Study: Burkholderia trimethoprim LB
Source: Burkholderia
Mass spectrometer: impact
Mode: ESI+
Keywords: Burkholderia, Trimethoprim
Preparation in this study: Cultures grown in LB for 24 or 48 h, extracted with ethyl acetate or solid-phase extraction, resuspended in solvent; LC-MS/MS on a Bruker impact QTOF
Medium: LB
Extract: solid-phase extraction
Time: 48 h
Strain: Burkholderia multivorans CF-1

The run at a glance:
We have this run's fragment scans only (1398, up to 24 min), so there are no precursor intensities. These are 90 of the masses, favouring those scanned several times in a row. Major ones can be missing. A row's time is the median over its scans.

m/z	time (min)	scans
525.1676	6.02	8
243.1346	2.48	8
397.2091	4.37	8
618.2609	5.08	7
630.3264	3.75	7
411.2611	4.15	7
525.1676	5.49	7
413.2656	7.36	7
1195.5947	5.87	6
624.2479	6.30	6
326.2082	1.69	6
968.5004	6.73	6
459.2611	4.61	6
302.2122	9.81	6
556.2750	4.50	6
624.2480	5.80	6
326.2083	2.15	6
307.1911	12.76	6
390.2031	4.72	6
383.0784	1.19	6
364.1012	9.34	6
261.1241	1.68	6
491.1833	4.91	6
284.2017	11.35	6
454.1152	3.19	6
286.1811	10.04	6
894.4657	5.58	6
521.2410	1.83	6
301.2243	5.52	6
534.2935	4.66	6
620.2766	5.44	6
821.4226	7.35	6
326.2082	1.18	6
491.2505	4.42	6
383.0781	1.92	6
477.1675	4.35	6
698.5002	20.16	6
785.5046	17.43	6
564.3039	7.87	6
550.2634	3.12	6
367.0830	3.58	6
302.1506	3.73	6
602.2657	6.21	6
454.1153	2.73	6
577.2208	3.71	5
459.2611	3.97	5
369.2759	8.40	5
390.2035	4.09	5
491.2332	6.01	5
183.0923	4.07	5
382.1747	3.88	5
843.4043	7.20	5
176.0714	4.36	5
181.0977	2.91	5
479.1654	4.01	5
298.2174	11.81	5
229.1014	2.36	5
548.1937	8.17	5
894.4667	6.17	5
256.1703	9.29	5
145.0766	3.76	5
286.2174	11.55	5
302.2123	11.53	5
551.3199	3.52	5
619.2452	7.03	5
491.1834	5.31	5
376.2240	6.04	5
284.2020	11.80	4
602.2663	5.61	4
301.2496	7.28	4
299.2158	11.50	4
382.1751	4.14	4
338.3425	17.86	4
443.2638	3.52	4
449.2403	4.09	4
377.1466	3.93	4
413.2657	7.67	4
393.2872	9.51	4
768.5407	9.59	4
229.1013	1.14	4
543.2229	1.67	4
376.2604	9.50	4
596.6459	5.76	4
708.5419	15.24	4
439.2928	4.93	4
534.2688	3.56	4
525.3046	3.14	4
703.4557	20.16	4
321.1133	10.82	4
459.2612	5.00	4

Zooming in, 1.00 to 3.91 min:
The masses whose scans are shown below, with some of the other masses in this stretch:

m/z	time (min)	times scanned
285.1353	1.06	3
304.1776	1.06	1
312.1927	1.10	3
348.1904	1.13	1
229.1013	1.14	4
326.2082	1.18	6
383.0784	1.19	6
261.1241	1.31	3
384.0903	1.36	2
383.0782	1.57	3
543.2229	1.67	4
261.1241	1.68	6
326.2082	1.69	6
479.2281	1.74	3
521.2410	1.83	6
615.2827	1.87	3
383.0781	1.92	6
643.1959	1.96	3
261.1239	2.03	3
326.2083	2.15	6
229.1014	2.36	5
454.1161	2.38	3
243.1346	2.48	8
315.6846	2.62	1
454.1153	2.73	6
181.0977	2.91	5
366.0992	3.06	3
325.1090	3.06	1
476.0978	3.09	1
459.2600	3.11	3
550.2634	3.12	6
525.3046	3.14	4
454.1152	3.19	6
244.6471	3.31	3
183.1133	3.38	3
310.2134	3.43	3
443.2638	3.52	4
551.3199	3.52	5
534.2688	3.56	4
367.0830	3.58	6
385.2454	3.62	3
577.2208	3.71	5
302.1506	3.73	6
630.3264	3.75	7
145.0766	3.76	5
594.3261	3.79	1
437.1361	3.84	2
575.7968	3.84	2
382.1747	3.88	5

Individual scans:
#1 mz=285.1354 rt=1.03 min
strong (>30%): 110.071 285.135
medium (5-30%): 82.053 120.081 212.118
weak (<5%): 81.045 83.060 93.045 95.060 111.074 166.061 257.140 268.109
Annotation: Composition C15H17N4O2+; not identified further. Estimated probability 1.00. Class: Carboxylic acids and derivatives.
Candidates, with the chance of each:
- 49% CYCLO(-HIS-PHE), O=C1NC(Cc2cnc[nH]2)C(=O)NC1Cc1ccccc1 as [M+H]+
- 14% Phe-his, NC(Cc1ccccc1)C(=O)NC(Cc1cnc[nH]1)C(=O)O as [M+H-H2O]+
- 37% none of these
Fragment ions:
- 83.060 C4H7N2+
- 93.045 C5H5N2+
- 110.071 C5H8N3+
- 120.081 C8H10N+
- 166.061 C7H8N3O2+
- 212.118 C13H14N3+ loss of C2H3NO2
- 257.140 C14H17N4O+ loss of CO
- 285.135 precursor

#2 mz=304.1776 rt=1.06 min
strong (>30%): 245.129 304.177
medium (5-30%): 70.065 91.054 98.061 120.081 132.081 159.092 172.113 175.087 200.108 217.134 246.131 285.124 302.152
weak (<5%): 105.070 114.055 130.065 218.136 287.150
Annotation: Likely N=C(N)NCCCC1NC(=O)C(Cc2ccccc2)NC1=O or a close isomer (C15H21N5O2, [M+H]+). Estimated probability 0.77. Class: Carboxylic acids and derivatives.
Fragment ions:
- 70.065 C4H8N+
- 91.054 C7H7+
- 98.061 C5H8NO+
- 105.070 C8H9+
- 114.055 C5H8NO2+
- 120.081 C8H10N+
- 130.065 C9H8N+
- 132.081 C9H10N+
- 159.092 C10H11N2+
- 172.113 C12H14N+
- 175.087 C10H11N2O+
- 200.108 C13H14NO+
- 217.134 C13H17N2O+ loss of C2H5N3O
- 245.129 C14H17N2O2+ loss of CH5N3
- 287.150 C15H19N4O2+ loss of NH3
- 304.177 precursor

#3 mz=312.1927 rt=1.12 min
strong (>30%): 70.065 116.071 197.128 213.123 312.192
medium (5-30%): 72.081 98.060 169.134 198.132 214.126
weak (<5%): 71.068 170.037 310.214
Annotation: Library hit: Val-pro-pro; C15H25N3O4; [M+H]+; CC(C)C(N)C(=O)N1CCCC1C(=O)N1CCCC1C(=O)O. Class: Organic Polymers > Polypeptides.
Fragment ions:
- 70.065 C4H8N+ pyrrolinium (proline/pyrrolidine immonium)
- 72.081 C4H10N+ valine immonium
- 116.071 C5H10NO2+ (piece *N1CCCC1C(=O)O)
- 169.134 C9H17N2O+ (piece *C1CCCN1C(=O)C(N)C(C)C)
- 197.128 C10H17N2O2+ (piece *C(=O)C1CCCN1C(=O)C(N)C(C)C)
- 213.123 C10H17N2O3+ (piece *N1CCCC1C(=O)N1CCCC1C(=O)O)
- 312.192 precursor

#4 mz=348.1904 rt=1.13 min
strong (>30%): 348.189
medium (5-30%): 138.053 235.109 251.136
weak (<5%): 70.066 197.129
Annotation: C16H27N3NaO4+; most likely C16H27N3O4 as [M+Na]+. No structure assigned. Estimated probability 0.95.
Candidates for C16H27N3O4 [M+Na]+, with the chance of each:
- 14% Leu-Pro-Pro, CC(C)CC(N)C(=O)N1CCCC1C(=O)N1CCCC1C(=O)O
- 13% Ile-Pro-Pro, CCC(C)C(N)C(=O)N1CCCC1C(=O)N1CCCC1C(=O)O
- 7% Pro-Leu-Pro, CC(C)CC(NC(=O)C1CCCN1)C(=O)N1CCCC1C(=O)O
- 7% Pro-Ile-Pro, CCC(C)C(NC(=O)C1CCCN1)C(=O)N1CCCC1C(=O)O
- 59% none of these
Fragment ions:
- 70.066 C4H8N+
- 138.053 C5H9NNaO2+
- 197.129 C10H17N2O2+
- 251.136 C11H20N2NaO3+ loss of C5H7NO
- 348.189 precursor

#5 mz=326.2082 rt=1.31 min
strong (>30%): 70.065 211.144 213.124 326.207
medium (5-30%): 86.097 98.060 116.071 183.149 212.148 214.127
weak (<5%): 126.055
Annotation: Comes out with scan 4, and together they fit one molecule, C16H27N3O4, as [M+Na]+ there and [M+H]+ here. Tentatively Ile-Pro-Pro, CCC(C)C(N)C(=O)N1CCCC1C(=O)N1CCCC1C(=O)O or a related isomer (C16H27N3O4, [M+H]+). Estimated probability 0.56. Class: Polypeptides.
Fragment ions:
- 70.065 C4H8N+
- 86.097 C5H12N+
- 98.060 C5H8NO+
- 116.071 C5H10NO2+
- 183.149 C10H19N2O+
- 211.144 C11H19N2O2+
- 213.124 C10H17N2O3+
- 326.207 precursor

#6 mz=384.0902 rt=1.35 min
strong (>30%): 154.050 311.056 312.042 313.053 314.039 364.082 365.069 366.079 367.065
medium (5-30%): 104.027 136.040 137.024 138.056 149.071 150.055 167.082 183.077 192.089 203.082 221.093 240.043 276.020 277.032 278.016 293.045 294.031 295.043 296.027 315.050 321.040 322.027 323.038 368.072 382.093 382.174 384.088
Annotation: Reads as metal adduct ion. Estimated probability 0.64.

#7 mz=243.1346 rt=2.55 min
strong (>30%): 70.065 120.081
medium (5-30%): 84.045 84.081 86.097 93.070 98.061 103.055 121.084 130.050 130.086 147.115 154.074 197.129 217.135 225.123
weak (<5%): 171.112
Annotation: Composition C11H19N2O4+; not identified further. Estimated probability 1.00. Class: Carboxylic acids and derivatives.
Fragment ions:
- 70.065 C4H8N+
- 84.045 C4H6NO+
- 84.081 C5H10N+
- 86.097 C5H12N+
- 93.070 C7H9+
- 98.061 C5H8NO+
- 103.055 C8H7+
- 120.081 C8H10N+
- 130.050 C5H8NO3+
- 130.086 C6H12NO2+
- 171.112 C8H15N2O2+ loss of C3H4O2
- 197.129 C10H17N2O2+ loss of CH2O2
- 225.123 C11H17N2O3+ loss of H2O

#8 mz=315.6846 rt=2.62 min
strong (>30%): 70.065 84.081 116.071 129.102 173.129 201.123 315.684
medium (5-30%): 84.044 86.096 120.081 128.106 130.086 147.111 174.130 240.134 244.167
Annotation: Small ions: 86.096 C5H12N+, 84.081 C5H10N+, 84.044 C4H6NO+, 70.065 C4H8N+. Commonly read as 86.096 (leucine or isoleucine immonium), 84.081 (lysine or pipecolate immonium), 70.065 (proline immonium), though other structures fit. Formula: undetermined. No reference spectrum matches.

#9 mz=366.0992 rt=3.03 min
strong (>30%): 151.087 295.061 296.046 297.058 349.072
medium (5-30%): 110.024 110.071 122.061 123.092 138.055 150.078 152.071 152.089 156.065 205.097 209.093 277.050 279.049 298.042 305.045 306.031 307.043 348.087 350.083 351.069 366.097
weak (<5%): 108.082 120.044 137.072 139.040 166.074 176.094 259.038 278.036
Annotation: Tentative composition C14H22Cl2N3O4+. Estimated probability 0.51.
Fragment ions:
- 110.024 C5H4NO2+
- 110.071 C5H8N3+
- 122.061 C7H8NO+
- 123.092 C7H11N2+
- 138.055 C7H8NO2+
- 150.078 C5H13ClN3+
- 151.087 C8H11N2O+
- 152.071 C8H10NO2+
- 156.065 C7H10NO3+
- 205.097 C11H13N2O2+
- 209.093 C10H13N2O3+
- 277.050 C11H15Cl2N2O2+ loss of C3H7NO2
- 295.061 C11H17Cl2N2O3+ loss of C3H5NO
- 296.046 C11H16Cl2NO4+ loss of C3H6N2
- 305.045 C12H15Cl2N2O3+ loss of C2H7NO
- 348.087 C14H20Cl2N3O3+ loss of H2O
- 349.072 C14H19Cl2N2O4+ loss of NH3
- 366.097 precursor

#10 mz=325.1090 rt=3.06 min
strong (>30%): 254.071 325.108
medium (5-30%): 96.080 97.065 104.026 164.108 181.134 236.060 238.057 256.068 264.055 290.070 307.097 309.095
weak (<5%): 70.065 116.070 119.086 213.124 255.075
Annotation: Precursor loses H2O to 307.097. Small ions: 119.086 C9H11+, 97.065 C6H9O+, 96.080 C6H10N+, 70.065 C4H8N+. Formula: undetermined. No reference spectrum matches.

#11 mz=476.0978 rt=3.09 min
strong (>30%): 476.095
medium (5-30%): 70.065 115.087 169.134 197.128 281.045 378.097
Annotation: C17H25Cl2N3NaO7+; most likely C17H25Cl2N3O7 as [M+Na]+. No structure assigned. Another ion of the same compound would help confirm this. Estimated probability 0.92.
Fragment ions:
- 70.065 C4H8N+
- 115.087 C5H11N2O+
- 169.134 C9H17N2O+
- 197.128 C10H17N2O2+
- 476.095 precursor

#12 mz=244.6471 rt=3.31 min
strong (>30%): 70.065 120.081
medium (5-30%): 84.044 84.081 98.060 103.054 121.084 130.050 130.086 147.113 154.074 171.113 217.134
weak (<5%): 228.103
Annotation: Formula: undetermined. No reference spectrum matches.

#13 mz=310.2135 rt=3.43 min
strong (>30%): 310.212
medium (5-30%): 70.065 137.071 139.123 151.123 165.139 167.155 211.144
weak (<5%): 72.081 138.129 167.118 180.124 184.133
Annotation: Composition C16H28N3O3+; not identified further. Estimated probability 0.94.
Fragment ions:
- 70.065 C4H8N+
- 72.081 C4H10N+
- 137.071 C7H9N2O+
- 139.123 C8H15N2+
- 151.123 C9H15N2+
- 165.139 C10H17N2+
- 167.118 C9H15N2O+
- 167.155 C10H19N2+
- 184.133 C10H18NO2+
- 211.144 C11H19N2O2+ loss of C5H9NO
- 310.212 precursor

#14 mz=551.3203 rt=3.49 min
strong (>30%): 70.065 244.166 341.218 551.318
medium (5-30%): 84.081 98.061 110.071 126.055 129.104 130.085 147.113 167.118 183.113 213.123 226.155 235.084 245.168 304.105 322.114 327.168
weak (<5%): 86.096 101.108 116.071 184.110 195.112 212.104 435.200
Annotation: C26H43N6O7+; most likely C26H42N6O7 as [M+H]+. No structure assigned. Estimated probability 1.00. Class: Polypeptides.
Candidates for C26H42N6O7 [M+H]+, with the chance of each:
- 15% CC(C)C(NC(=O)C1CCC(=O)N1)C(=O)N1CCCC1C(=O)N1CCCC1C(=O)NC(CCCCN)C(=O)O (in silico)
- 85% none of these
Fragment ions:
- 70.065 C4H8N+
- 84.081 C5H10N+
- 98.061 C5H8NO+
- 101.108 C5H13N2+
- 110.071 C5H8N3+
- 116.071 C5H10NO2+
- 126.055 C6H8NO2+
- 147.113 C6H15N2O2+
- 167.118 C9H15N2O+
- 183.113 C9H15N2O2+
- 212.104 C9H14N3O3+
- 213.123 C10H17N2O3+
- 226.155 C11H20N3O2+
- 244.166 C11H22N3O3+
- 322.114 C13H16N5O5+
- 341.218 C16H29N4O4+
- 435.200 C19H27N6O6+
- 551.318 precursor

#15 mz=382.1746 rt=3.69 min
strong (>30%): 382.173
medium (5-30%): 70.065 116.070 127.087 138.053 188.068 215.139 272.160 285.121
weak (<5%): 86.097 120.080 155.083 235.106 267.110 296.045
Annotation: C19H25N3NaO4+; most likely C19H25N3O4 as [M+Na]+. No structure assigned. Estimated probability 0.99. Class: Polypeptides.
Candidates for C19H25N3O4 [M+Na]+, with the chance of each:
- 18% Phe-Pro-Pro, NC(Cc1ccccc1)C(=O)N1CCCC1C(=O)N1CCCC1C(=O)O
- 10% Pro-Phe-Pro, O=C(NC(Cc1ccccc1)C(=O)N1CCCC1C(=O)O)C1CCCN1
- 6% Pro-Pro-Phe, O=C(O)C(Cc1ccccc1)NC(=O)C1CCCN1C(=O)C1CCCN1
- 66% none of these
Fragment ions:
- 70.065 C4H8N+
- 86.097 C5H12N+
- 116.070 C5H10NO2+
- 120.080 C8H10N+
- 127.087 C6H11N2O+
- 138.053 C5H9NNaO2+
- 188.068 C9H11NNaO2+
- 215.139 C10H19N2O3+
- 235.106 C10H16N2NaO3+
- 267.110 C14H16N2NaO2+
- 272.160 C12H22N3O4+
- 285.121 C14H18N2NaO3+ loss of C5H7NO
- 382.173 precursor

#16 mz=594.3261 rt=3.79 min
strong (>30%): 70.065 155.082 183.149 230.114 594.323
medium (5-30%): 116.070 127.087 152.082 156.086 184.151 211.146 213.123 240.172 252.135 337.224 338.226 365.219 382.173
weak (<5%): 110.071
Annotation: Tentatively CCC(C)C(NC(=O)C1CCCN1C(=O)CNC(=O)C1CCCN1)C(=O)N1CCCC1C(=O)NC(CC(N)=O)C(=O)O or a related isomer (C27H43N7O8, [M+H]+). Estimated probability 0.59.
Fragment ions:
- 70.065 C4H8N+
- 110.071 C5H8N3+
- 116.070 C5H10NO2+
- 127.087 C6H11N2O+
- 152.082 C7H10N3O+
- 155.082 C7H11N2O2+
- 183.149 C10H19N2O+
- 213.123 C10H17N2O3+
- 240.172 C12H22N3O2+
- 252.135 C12H18N3O3+
- 337.224 C17H29N4O3+
- 365.219 C18H29N4O4+
- 594.323 precursor

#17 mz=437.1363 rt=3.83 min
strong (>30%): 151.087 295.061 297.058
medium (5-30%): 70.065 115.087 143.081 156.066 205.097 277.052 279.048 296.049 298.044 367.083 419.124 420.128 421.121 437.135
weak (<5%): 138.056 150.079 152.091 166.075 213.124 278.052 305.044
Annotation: Precursor loses H2O to 419.124. Ranked ion formulas (unconfirmed): C18H26N2NaO7S+, score 0.58; C24H17N6O3+, score 0.09. If right, neutral C18H26N2O7S, [M+Na]+. Under C18H26N2NaO7S+: assigned ions: 419.124 C18H24N2NaO6S+, 367.083 C15H20NaO7S+, 297.058 C17H13O3S+, 295.061 C12H16NaO5S+, 277.052 C12H14NaO4S+, 213.124 C10H17N2O3+, 205.097 C11H13N2O2+, 156.066 C7H10NO3+, 151.087 C8H11N2O+, 143.081 C6H11N2O2+, 115.087 C5H11N2O+, 70.065 C4H8N+. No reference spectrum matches.

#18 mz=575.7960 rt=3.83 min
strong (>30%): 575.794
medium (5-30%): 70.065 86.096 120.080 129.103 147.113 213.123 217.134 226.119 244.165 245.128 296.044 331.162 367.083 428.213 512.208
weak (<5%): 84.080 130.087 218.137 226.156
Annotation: Small ions: 147.113 C6H15N2O2+, 130.087 C6H12NO2+, 129.103 C6H13N2O+, 120.080 C8H10N+, 86.096 C5H12N+, 84.080 C5H10N+, 70.065 C4H8N+. Commonly read as 120.080 (phenylalanine immonium), 86.096 (leucine or isoleucine immonium), 70.065 (proline immonium), though other structures fit. Formula: undetermined. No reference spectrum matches.

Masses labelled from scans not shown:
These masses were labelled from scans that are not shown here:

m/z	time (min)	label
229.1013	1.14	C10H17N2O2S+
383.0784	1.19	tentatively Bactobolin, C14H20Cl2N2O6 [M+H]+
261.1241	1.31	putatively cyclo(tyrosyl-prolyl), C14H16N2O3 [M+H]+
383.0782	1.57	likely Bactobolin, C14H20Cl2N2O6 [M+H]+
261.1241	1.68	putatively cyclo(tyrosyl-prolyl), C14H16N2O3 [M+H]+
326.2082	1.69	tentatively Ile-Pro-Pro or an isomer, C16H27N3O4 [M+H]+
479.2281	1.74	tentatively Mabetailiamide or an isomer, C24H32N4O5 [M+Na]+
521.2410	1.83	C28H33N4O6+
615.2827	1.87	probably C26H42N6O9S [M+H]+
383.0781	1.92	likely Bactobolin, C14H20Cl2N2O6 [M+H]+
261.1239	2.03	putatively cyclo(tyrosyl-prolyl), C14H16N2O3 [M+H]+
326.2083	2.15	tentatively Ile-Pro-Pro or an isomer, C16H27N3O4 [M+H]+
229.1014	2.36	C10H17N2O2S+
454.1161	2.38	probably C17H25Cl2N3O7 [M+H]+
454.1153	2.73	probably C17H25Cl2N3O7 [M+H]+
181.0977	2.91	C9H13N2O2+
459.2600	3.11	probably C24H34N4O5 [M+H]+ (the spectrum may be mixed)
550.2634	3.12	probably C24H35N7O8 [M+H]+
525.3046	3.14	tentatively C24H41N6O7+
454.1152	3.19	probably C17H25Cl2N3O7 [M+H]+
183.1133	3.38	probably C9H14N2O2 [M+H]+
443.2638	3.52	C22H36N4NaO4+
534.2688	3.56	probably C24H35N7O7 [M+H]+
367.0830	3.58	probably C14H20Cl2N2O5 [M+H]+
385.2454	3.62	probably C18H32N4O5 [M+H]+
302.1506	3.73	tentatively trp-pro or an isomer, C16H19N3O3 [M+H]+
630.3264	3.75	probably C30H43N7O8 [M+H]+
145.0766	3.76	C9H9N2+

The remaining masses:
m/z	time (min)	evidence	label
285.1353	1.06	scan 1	C15H17N4O2+
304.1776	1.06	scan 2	likely N=C(N)NCCCC1NC(=O)C(Cc2ccccc2)NC1=O or an isomer, C15H21N5O2 [M+H]+
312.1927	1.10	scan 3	putatively Val-pro-pro, C15H25N3O4 [M+H]+
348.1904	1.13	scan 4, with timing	probably [M+Na]+ of the molecule that gives 326.2082 (tentatively Ile-Pro-Pro or an isomer)
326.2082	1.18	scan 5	tentatively Ile-Pro-Pro or an isomer, C16H27N3O4 [M+H]+
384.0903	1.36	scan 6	probably a metal adduct ion
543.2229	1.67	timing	probably [2M+Na]+ of the molecule that gives 261.1241 (putatively cyclo(tyrosyl-prolyl))
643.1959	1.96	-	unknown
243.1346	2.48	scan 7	C11H19N2O4+
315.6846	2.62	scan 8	unknown
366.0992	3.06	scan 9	tentatively C14H22Cl2N3O4+
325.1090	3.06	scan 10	unknown
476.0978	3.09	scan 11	probably C17H25Cl2N3O7 [M+Na]+
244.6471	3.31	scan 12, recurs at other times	unknown (perhaps background, or a peak's tail)
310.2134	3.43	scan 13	C16H28N3O3+
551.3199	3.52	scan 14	probably C26H42N6O7 [M+H]+
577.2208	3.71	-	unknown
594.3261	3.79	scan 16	tentatively CCC(C)C(NC(=O)C1CCCN1C(=O)CNC(=O)C1CCCN1)C(=O)N1CCCC1C(=O)NC(CC(N)=O)C(=O)O or an isomer, C27H43N7O8 [M+H]+
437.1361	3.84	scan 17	unknown
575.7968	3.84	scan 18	unknown
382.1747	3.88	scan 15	probably C19H25N3O4 [M+Na]+

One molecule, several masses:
- At 1.18 min, 2 masses probably come from one molecule, tentatively Ile-Pro-Pro or an isomer (C16H27N3O4): 326.2082 [M+H]+ and 348.1904 [M+Na]+.
- At 1.68 min, 2 masses probably come from one molecule, putatively cyclo(tyrosyl-prolyl) (C14H16N2O3): 261.1241 [M+H]+ and 543.2229 [2M+Na]+.